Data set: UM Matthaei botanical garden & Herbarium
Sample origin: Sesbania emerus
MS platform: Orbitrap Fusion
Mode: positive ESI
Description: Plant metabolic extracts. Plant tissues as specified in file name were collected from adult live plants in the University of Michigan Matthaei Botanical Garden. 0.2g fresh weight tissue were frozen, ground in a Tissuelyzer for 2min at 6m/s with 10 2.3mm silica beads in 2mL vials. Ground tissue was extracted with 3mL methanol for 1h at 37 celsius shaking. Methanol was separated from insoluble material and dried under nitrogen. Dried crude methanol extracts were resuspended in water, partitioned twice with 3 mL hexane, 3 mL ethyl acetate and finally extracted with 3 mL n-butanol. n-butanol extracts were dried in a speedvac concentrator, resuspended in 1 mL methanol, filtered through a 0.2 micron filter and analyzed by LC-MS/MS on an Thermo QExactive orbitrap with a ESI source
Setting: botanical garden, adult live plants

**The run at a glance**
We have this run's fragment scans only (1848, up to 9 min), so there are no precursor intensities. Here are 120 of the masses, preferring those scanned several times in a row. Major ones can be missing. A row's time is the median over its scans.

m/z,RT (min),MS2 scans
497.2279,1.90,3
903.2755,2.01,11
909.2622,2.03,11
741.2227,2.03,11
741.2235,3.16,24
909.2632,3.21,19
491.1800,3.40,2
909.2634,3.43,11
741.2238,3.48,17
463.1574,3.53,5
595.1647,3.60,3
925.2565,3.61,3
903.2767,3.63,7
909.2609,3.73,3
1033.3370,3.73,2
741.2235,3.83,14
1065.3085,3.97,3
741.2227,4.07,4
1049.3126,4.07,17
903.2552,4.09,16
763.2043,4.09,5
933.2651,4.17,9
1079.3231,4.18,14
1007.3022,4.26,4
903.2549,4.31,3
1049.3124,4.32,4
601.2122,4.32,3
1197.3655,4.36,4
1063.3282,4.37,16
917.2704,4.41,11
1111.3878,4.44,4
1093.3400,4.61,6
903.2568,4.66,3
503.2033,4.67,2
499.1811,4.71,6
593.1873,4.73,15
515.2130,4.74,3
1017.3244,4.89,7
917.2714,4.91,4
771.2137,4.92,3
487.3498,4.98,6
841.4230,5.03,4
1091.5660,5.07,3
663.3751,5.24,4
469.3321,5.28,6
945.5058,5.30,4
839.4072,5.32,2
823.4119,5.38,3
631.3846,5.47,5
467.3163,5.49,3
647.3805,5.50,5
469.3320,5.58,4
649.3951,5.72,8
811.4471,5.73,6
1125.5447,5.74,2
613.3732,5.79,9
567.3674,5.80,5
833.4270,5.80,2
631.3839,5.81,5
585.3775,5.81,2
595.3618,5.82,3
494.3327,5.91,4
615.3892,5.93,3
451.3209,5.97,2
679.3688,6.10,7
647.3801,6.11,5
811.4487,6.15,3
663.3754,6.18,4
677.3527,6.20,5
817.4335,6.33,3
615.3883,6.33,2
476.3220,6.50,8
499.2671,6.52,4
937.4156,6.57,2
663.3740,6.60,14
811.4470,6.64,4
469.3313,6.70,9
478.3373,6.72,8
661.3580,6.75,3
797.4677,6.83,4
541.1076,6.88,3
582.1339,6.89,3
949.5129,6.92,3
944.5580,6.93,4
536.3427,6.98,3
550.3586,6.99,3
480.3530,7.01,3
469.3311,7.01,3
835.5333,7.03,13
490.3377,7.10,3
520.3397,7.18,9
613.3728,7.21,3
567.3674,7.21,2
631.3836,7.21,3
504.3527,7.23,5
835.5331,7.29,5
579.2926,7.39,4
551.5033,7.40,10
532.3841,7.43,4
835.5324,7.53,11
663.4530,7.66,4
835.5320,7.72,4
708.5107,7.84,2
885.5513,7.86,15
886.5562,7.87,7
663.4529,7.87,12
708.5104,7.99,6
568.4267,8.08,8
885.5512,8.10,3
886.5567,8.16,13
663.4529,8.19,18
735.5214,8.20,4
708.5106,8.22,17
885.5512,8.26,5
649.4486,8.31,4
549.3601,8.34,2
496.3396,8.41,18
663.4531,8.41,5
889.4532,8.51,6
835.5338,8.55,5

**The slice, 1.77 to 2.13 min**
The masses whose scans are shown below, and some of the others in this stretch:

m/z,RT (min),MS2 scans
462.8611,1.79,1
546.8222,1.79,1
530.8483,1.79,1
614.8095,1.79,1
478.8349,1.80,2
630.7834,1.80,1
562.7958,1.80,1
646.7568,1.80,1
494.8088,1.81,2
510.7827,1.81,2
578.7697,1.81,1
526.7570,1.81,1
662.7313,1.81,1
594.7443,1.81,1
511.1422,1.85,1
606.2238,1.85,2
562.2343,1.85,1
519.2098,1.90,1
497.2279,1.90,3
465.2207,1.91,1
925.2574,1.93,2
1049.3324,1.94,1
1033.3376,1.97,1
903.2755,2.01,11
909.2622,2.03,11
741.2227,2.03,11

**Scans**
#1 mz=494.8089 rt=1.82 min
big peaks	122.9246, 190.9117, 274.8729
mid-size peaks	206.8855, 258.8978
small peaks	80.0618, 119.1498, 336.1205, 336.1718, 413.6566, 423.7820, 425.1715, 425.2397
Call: Reads as inorganic or metal-containing ion.

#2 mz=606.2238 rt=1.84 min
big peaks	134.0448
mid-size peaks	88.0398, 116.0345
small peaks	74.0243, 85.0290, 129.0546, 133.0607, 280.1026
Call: Ion formula C22H40NO18+; adduct and structure open. This scan alone may not settle the call.
Fragment ions: m/z 74.0243 C2H4NO2+; m/z 88.0398 C3H6NO2+; m/z 116.0345 C4H6NO3+; m/z 134.0448 C4H8NO4+

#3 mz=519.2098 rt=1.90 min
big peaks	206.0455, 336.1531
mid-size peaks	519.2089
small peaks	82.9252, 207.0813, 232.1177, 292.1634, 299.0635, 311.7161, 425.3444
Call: Tentative formulas, best first: C27H32N2NaO7+, score 0.42. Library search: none.

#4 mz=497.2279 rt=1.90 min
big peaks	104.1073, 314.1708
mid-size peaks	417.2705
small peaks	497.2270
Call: Tentative composition C27H33N2O7+. This ion alone may not settle the call.

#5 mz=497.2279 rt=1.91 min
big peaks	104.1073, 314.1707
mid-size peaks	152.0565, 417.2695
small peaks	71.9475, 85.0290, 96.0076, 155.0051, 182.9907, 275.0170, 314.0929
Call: Tentative composition C27H33N2O7+. This ion alone may not settle the call.

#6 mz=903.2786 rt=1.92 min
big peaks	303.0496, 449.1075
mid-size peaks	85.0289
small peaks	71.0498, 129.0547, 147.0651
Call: CC1OC(OCC2OC(Oc3c(-c4ccc(O)cc4)oc4cc(OC5OC(CO)C(O)C(O)C5OC5OC(C)C(O)C(O)C5O)cc(O)c4c3=O)C(O)C(O)C2O)C(O)C(O)C1O or a close isomer (C39H50O24, [M+H]+). Likely class: Flavonoids.
Fragment ions: m/z 71.0498 C4H7O+; m/z 85.0289 C4H5O2+; m/z 129.0547 C6H9O3+; m/z 303.0496 C15H11O7+; m/z 449.1075 C21H21O11+

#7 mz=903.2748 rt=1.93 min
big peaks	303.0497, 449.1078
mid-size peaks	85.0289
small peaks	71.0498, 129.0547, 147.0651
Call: CC1OC(OCC2OC(Oc3c(-c4ccc(O)cc4)oc4cc(OC5OC(CO)C(O)C(O)C5OC5OC(C)C(O)C(O)C5O)cc(O)c4c3=O)C(O)C(O)C2O)C(O)C(O)C1O or a close isomer (C39H50O24, [M+H]+).
Fragment ions: m/z 71.0498 C4H7O+; m/z 85.0289 C4H5O2+; m/z 129.0547 C6H9O3+; m/z 303.0497 C15H11O7+; m/z 449.1078 C21H21O11+

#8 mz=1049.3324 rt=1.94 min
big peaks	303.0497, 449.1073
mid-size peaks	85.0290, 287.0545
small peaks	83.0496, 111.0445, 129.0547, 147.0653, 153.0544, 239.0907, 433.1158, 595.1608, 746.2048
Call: Ion formula C45H61O28+; adduct and structure open. Likely class: Flavonoids.
Fragment ions: m/z 85.0290 C4H5O2+; m/z 129.0547 C6H9O3+; m/z 287.0545 C15H11O6+; m/z 303.0497 C15H11O7+; m/z 449.1073 C21H21O11+

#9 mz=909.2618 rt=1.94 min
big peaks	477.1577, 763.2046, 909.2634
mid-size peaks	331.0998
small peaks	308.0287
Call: C39H50NaO23+; most likely C39H50O23 as [M+Na]+. No structure assigned. Likely class: Flavonoids.
Fragment ions: m/z 331.0998 C12H20NaO9+; m/z 477.1577 C18H30NaO13+; m/z 763.2046 C33H40NaO19+; m/z 909.2634 precursor
Candidates for C39H50O23 [M+Na]+, with the chance of each: Astrasikokioside I, CC1OC(OCC2OC(Oc3c(-c4ccc(O)cc4)oc4cc(OC5OC(C)C(O)C(O)C5O)cc(O)c4c3=O)C(OC3OC(C)C(O)C(O)C3O)C(O)C2O)C(O)C(O)C1O: 0.12; Kaempferol 3-isorhamninoside-7-rhamnoside, CC1OC(Oc2cc(O)c3c(=O)c(OC4OC(COC5OC(C)C(OC6OC(C)C(O)C(O)C6O)C(O)C5O)C(O)C(O)C4O)c(-c4ccc(O)cc4)oc3c2)C(O)C(O)C1O: 0.04; none of these: 0.84

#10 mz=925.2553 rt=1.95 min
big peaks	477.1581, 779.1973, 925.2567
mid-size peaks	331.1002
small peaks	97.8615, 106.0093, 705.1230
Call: Elutes with scan 6, and together they fit one molecule, C39H50O24, as [M+H]+ there and [M+Na]+ here. The ion is then C39H50NaO24+.
Fragment ions: m/z 331.1002 C12H20NaO9+; m/z 477.1581 C18H30NaO13+; m/z 779.1973 C33H40NaO20+; m/z 925.2567 precursor

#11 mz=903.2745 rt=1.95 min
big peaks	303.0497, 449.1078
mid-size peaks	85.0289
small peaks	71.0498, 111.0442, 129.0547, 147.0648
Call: CC1OC(OCC2OC(Oc3c(-c4ccc(O)cc4)oc4cc(OC5OC(CO)C(O)C(O)C5OC5OC(C)C(O)C(O)C5O)cc(O)c4c3=O)C(O)C(O)C2O)C(O)C(O)C1O or a close isomer (C39H50O24, [M+H]+).
Fragment ions: m/z 71.0498 C4H7O+; m/z 85.0289 C4H5O2+; m/z 129.0547 C6H9O3+; m/z 303.0497 C15H11O7+; m/z 449.1078 C21H21O11+

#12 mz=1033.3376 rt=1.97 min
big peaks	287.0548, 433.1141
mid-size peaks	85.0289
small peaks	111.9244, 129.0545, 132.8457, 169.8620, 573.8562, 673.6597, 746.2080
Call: C45H61O27+; most likely C45H60O27 as [M+H]+. No structure assigned. Likely class: Flavonoids.
Fragment ions: m/z 85.0289 C4H5O2+; m/z 129.0545 C6H9O3+; m/z 287.0548 C15H11O6+; m/z 433.1141 C21H21O10+

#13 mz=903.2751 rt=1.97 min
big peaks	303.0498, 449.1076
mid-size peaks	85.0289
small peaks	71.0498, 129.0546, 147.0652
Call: CC1OC(OCC2OC(Oc3c(-c4ccc(O)cc4)oc4cc(OC5OC(CO)C(O)C(O)C5OC5OC(C)C(O)C(O)C5O)cc(O)c4c3=O)C(O)C(O)C2O)C(O)C(O)C1O or a close isomer (C39H50O24, [M+H]+). Likely class: Flavonoids.
Fragment ions: m/z 71.0498 C4H7O+; m/z 85.0289 C4H5O2+; m/z 129.0546 C6H9O3+; m/z 303.0498 C15H11O7+; m/z 449.1076 C21H21O11+

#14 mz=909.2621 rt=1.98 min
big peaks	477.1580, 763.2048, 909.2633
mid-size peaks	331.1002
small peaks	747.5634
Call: C39H50NaO23+; most likely C39H50O23 as [M+Na]+. No structure assigned. Likely class: Flavonoids.
Fragment ions: m/z 331.1002 C12H20NaO9+; m/z 477.1580 C18H30NaO13+; m/z 763.2048 C33H40NaO19+; m/z 909.2633 precursor
Candidates for C39H50O23 [M+Na]+, with the chance of each: Astrasikokioside I, CC1OC(OCC2OC(Oc3c(-c4ccc(O)cc4)oc4cc(OC5OC(C)C(O)C(O)C5O)cc(O)c4c3=O)C(OC3OC(C)C(O)C(O)C3O)C(O)C2O)C(O)C(O)C1O: 0.12; Kaempferol 3-isorhamninoside-7-rhamnoside, CC1OC(Oc2cc(O)c3c(=O)c(OC4OC(COC5OC(C)C(OC6OC(C)C(O)C(O)C6O)C(O)C5O)C(O)C(O)C4O)c(-c4ccc(O)cc4)oc3c2)C(O)C(O)C1O: 0.04; none of these: 0.84

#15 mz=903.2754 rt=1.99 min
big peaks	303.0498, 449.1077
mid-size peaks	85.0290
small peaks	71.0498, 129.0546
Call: CC1OC(OCC2OC(Oc3c(-c4ccc(O)cc4)oc4cc(OC5OC(CO)C(O)C(O)C5OC5OC(C)C(O)C(O)C5O)cc(O)c4c3=O)C(O)C(O)C2O)C(O)C(O)C1O or a close isomer (C39H50O24, [M+H]+). Likely class: Flavonoids.
Fragment ions: m/z 71.0498 C4H7O+; m/z 85.0290 C4H5O2+; m/z 129.0546 C6H9O3+; m/z 303.0498 C15H11O7+; m/z 449.1077 C21H21O11+

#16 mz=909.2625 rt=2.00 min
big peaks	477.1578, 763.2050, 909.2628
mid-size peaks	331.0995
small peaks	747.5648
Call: C39H50NaO23+; most likely C39H50O23 as [M+Na]+. No structure assigned. Likely class: Flavonoids.
Fragment ions: m/z 331.0995 C12H20NaO9+; m/z 477.1578 C18H30NaO13+; m/z 763.2050 C33H40NaO19+; m/z 909.2628 precursor
Candidates for C39H50O23 [M+Na]+, with the chance of each: Astrasikokioside I, CC1OC(OCC2OC(Oc3c(-c4ccc(O)cc4)oc4cc(OC5OC(C)C(O)C(O)C5O)cc(O)c4c3=O)C(OC3OC(C)C(O)C(O)C3O)C(O)C2O)C(O)C(O)C1O: 0.12; Kaempferol 3-isorhamninoside-7-rhamnoside, CC1OC(Oc2cc(O)c3c(=O)c(OC4OC(COC5OC(C)C(OC6OC(C)C(O)C(O)C6O)C(O)C5O)C(O)C(O)C4O)c(-c4ccc(O)cc4)oc3c2)C(O)C(O)C1O: 0.04; none of these: 0.84

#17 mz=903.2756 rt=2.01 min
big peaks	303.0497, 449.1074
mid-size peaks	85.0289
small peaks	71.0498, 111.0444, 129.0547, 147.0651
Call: CC1OC(OCC2OC(Oc3c(-c4ccc(O)cc4)oc4cc(OC5OC(CO)C(O)C(O)C5OC5OC(C)C(O)C(O)C5O)cc(O)c4c3=O)C(O)C(O)C2O)C(O)C(O)C1O or a close isomer (C39H50O24, [M+H]+). Likely class: Flavonoids.
Fragment ions: m/z 71.0498 C4H7O+; m/z 85.0289 C4H5O2+; m/z 129.0547 C6H9O3+; m/z 303.0497 C15H11O7+; m/z 449.1074 C21H21O11+

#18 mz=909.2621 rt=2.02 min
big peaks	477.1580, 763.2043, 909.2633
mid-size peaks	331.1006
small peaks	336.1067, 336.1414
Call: C39H50NaO23+; most likely C39H50O23 as [M+Na]+. No structure assigned. Likely class: Flavonoids.
Fragment ions: m/z 331.1006 C12H20NaO9+; m/z 477.1580 C18H30NaO13+; m/z 763.2043 C33H40NaO19+; m/z 909.2633 precursor
Candidates for C39H50O23 [M+Na]+, with the chance of each: Astrasikokioside I, CC1OC(OCC2OC(Oc3c(-c4ccc(O)cc4)oc4cc(OC5OC(C)C(O)C(O)C5O)cc(O)c4c3=O)C(OC3OC(C)C(O)C(O)C3O)C(O)C2O)C(O)C(O)C1O: 0.12; Kaempferol 3-isorhamninoside-7-rhamnoside, CC1OC(Oc2cc(O)c3c(=O)c(OC4OC(COC5OC(C)C(OC6OC(C)C(O)C(O)C6O)C(O)C5O)C(O)C(O)C4O)c(-c4ccc(O)cc4)oc3c2)C(O)C(O)C1O: 0.04; none of these: 0.84

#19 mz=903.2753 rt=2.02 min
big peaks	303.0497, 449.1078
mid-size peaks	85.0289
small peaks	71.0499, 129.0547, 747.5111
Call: CC1OC(OCC2OC(Oc3c(-c4ccc(O)cc4)oc4cc(OC5OC(CO)C(O)C(O)C5OC5OC(C)C(O)C(O)C5O)cc(O)c4c3=O)C(O)C(O)C2O)C(O)C(O)C1O or a close isomer (C39H50O24, [M+H]+).
Fragment ions: m/z 71.0499 C4H7O+; m/z 85.0289 C4H5O2+; m/z 129.0547 C6H9O3+; m/z 303.0497 C15H11O7+; m/z 449.1078 C21H21O11+

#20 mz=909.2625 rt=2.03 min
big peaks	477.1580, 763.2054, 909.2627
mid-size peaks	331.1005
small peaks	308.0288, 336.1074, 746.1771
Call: C39H50NaO23+; most likely C39H50O23 as [M+Na]+. No structure assigned. Likely class: Flavonoids.
Fragment ions: m/z 331.1005 C12H20NaO9+; m/z 477.1580 C18H30NaO13+; m/z 763.2054 C33H40NaO19+; m/z 909.2627 precursor
Candidates for C39H50O23 [M+Na]+, with the chance of each: Astrasikokioside I, CC1OC(OCC2OC(Oc3c(-c4ccc(O)cc4)oc4cc(OC5OC(C)C(O)C(O)C5O)cc(O)c4c3=O)C(OC3OC(C)C(O)C(O)C3O)C(O)C2O)C(O)C(O)C1O: 0.12; Kaempferol 3-isorhamninoside-7-rhamnoside, CC1OC(Oc2cc(O)c3c(=O)c(OC4OC(COC5OC(C)C(OC6OC(C)C(O)C(O)C6O)C(O)C5O)C(O)C(O)C4O)c(-c4ccc(O)cc4)oc3c2)C(O)C(O)C1O: 0.04; none of these: 0.84

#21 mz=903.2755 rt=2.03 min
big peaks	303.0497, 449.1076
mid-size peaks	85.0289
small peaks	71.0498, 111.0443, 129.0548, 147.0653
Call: CC1OC(OCC2OC(Oc3c(-c4ccc(O)cc4)oc4cc(OC5OC(CO)C(O)C(O)C5OC5OC(C)C(O)C(O)C5O)cc(O)c4c3=O)C(O)C(O)C2O)C(O)C(O)C1O or a close isomer (C39H50O24, [M+H]+).
Fragment ions: m/z 71.0498 C4H7O+; m/z 85.0289 C4H5O2+; m/z 129.0548 C6H9O3+; m/z 303.0497 C15H11O7+; m/z 449.1076 C21H21O11+

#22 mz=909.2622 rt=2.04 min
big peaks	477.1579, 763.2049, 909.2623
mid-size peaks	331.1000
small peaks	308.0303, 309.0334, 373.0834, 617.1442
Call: C39H50NaO23+; most likely C39H50O23 as [M+Na]+. No structure assigned. Likely class: Flavonoids.
Fragment ions: m/z 331.1000 C12H20NaO9+; m/z 477.1579 C18H30NaO13+; m/z 763.2049 C33H40NaO19+; m/z 909.2623 precursor
Candidates for C39H50O23 [M+Na]+, with the chance of each: Astrasikokioside I, CC1OC(OCC2OC(Oc3c(-c4ccc(O)cc4)oc4cc(OC5OC(C)C(O)C(O)C5O)cc(O)c4c3=O)C(OC3OC(C)C(O)C(O)C3O)C(O)C2O)C(O)C(O)C1O: 0.12; Kaempferol 3-isorhamninoside-7-rhamnoside, CC1OC(Oc2cc(O)c3c(=O)c(OC4OC(COC5OC(C)C(OC6OC(C)C(O)C(O)C6O)C(O)C5O)C(O)C(O)C4O)c(-c4ccc(O)cc4)oc3c2)C(O)C(O)C1O: 0.04; none of these: 0.84

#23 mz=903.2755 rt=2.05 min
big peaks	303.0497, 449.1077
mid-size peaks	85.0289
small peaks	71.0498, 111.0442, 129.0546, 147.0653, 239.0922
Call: CC1OC(OCC2OC(Oc3c(-c4ccc(O)cc4)oc4cc(OC5OC(CO)C(O)C(O)C5OC5OC(C)C(O)C(O)C5O)cc(O)c4c3=O)C(O)C(O)C2O)C(O)C(O)C1O or a close isomer (C39H50O24, [M+H]+). Likely class: Flavonoids.
Fragment ions: m/z 71.0498 C4H7O+; m/z 85.0289 C4H5O2+; m/z 129.0546 C6H9O3+; m/z 303.0497 C15H11O7+; m/z 449.1077 C21H21O11+

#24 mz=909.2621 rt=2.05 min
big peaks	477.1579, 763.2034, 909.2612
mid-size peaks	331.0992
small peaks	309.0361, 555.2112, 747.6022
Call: C39H50NaO23+; most likely C39H50O23 as [M+Na]+. No structure assigned. Likely class: Flavonoids.
Fragment ions: m/z 331.0992 C12H20NaO9+; m/z 477.1579 C18H30NaO13+; m/z 763.2034 C33H40NaO19+; m/z 909.2612 precursor
Candidates for C39H50O23 [M+Na]+, with the chance of each: Astrasikokioside I, CC1OC(OCC2OC(Oc3c(-c4ccc(O)cc4)oc4cc(OC5OC(C)C(O)C(O)C5O)cc(O)c4c3=O)C(OC3OC(C)C(O)C(O)C3O)C(O)C2O)C(O)C(O)C1O: 0.12; Kaempferol 3-isorhamninoside-7-rhamnoside, CC1OC(Oc2cc(O)c3c(=O)c(OC4OC(COC5OC(C)C(OC6OC(C)C(O)C(O)C6O)C(O)C5O)C(O)C(O)C4O)c(-c4ccc(O)cc4)oc3c2)C(O)C(O)C1O: 0.04; none of these: 0.84

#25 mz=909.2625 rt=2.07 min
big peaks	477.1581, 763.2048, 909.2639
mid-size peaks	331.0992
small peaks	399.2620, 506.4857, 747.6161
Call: C39H50NaO23+; most likely C39H50O23 as [M+Na]+. No structure assigned. Likely class: Flavonoids.
Fragment ions: m/z 331.0992 C12H20NaO9+; m/z 477.1581 C18H30NaO13+; m/z 763.2048 C33H40NaO19+; m/z 909.2639 precursor
Candidates for C39H50O23 [M+Na]+, with the chance of each: Astrasikokioside I, CC1OC(OCC2OC(Oc3c(-c4ccc(O)cc4)oc4cc(OC5OC(C)C(O)C(O)C5O)cc(O)c4c3=O)C(OC3OC(C)C(O)C(O)C3O)C(O)C2O)C(O)C(O)C1O: 0.12; Kaempferol 3-isorhamninoside-7-rhamnoside, CC1OC(Oc2cc(O)c3c(=O)c(OC4OC(COC5OC(C)C(OC6OC(C)C(O)C(O)C6O)C(O)C5O)C(O)C(O)C4O)c(-c4ccc(O)cc4)oc3c2)C(O)C(O)C1O: 0.04; none of these: 0.84

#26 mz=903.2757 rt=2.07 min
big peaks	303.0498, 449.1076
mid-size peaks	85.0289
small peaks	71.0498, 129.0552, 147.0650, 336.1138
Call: CC1OC(OCC2OC(Oc3c(-c4ccc(O)cc4)oc4cc(OC5OC(CO)C(O)C(O)C5OC5OC(C)C(O)C(O)C5O)cc(O)c4c3=O)C(O)C(O)C2O)C(O)C(O)C1O or a close isomer (C39H50O24, [M+H]+).
Fragment ions: m/z 71.0498 C4H7O+; m/z 85.0289 C4H5O2+; m/z 129.0552 C6H9O3+; m/z 303.0498 C15H11O7+; m/z 449.1076 C21H21O11+

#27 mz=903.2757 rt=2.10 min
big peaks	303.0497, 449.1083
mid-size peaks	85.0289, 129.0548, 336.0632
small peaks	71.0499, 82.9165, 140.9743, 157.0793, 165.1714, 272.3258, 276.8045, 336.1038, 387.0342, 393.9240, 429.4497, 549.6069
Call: CC1OC(OCC2OC(Oc3c(-c4ccc(O)cc4)oc4cc(OC5OC(CO)C(O)C(O)C5OC5OC(C)C(O)C(O)C5O)cc(O)c4c3=O)C(O)C(O)C2O)C(O)C(O)C1O or a close isomer (C39H50O24, [M+H]+). Likely class: Flavonoids.
Fragment ions: m/z 71.0499 C4H7O+; m/z 85.0289 C4H5O2+; m/z 129.0548 C6H9O3+; m/z 303.0497 C15H11O7+; m/z 336.0632 C19H12O6+•; m/z 387.0342 C18H11O10+; m/z 449.1083 C21H21O11+

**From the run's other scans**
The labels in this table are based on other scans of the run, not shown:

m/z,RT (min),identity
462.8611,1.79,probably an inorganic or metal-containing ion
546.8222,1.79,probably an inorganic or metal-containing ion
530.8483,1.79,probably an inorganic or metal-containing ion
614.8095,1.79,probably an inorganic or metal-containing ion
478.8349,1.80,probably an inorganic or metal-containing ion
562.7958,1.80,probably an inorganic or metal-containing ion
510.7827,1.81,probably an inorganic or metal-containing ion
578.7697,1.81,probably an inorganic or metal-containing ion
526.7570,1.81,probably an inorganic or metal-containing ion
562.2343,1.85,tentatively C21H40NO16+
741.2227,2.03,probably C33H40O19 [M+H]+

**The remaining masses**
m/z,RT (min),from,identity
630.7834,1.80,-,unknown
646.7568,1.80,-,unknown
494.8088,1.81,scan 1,probably an inorganic or metal-containing ion
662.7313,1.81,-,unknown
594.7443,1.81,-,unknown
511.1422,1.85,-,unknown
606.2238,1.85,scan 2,probably C22H40NO18+
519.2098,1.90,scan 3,unknown
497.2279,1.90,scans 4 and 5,tentatively C27H33N2O7+
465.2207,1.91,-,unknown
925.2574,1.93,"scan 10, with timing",probably [M+Na]+ of the molecule that gives 903.2755 (C39H50O24)
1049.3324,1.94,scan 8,C45H61O28+
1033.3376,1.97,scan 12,probably C45H60O27 [M+H]+
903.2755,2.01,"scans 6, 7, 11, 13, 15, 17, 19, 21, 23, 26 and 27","CC1OC(OCC2OC(Oc3c(-c4ccc(O)cc4)oc4cc(OC5OC(CO)C(O)C(O)C5OC5OC(C)C(O)C(O)C5O)cc(O)c4c3=O)C(O)C(O)C2O)C(O)C(O)C1O or an isomer, C39H50O24 [M+H]+"
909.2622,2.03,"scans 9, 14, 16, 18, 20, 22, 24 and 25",probably C39H50O23 [M+Na]+

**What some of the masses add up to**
- At 2.01 min, 2 masses probably come from one molecule, CC1OC(OCC2OC(Oc3c(-c4ccc(O)cc4)oc4cc(OC5OC(CO)C(O)C(O)C5OC5OC(C)C(O)C(O)C5O)cc(O)c4c3=O)C(O)C(O)C2O)C(O)C(O)C1O or an isomer (C39H50O24): 903.2755 [M+H]+ and 925.2574 [M+Na]+.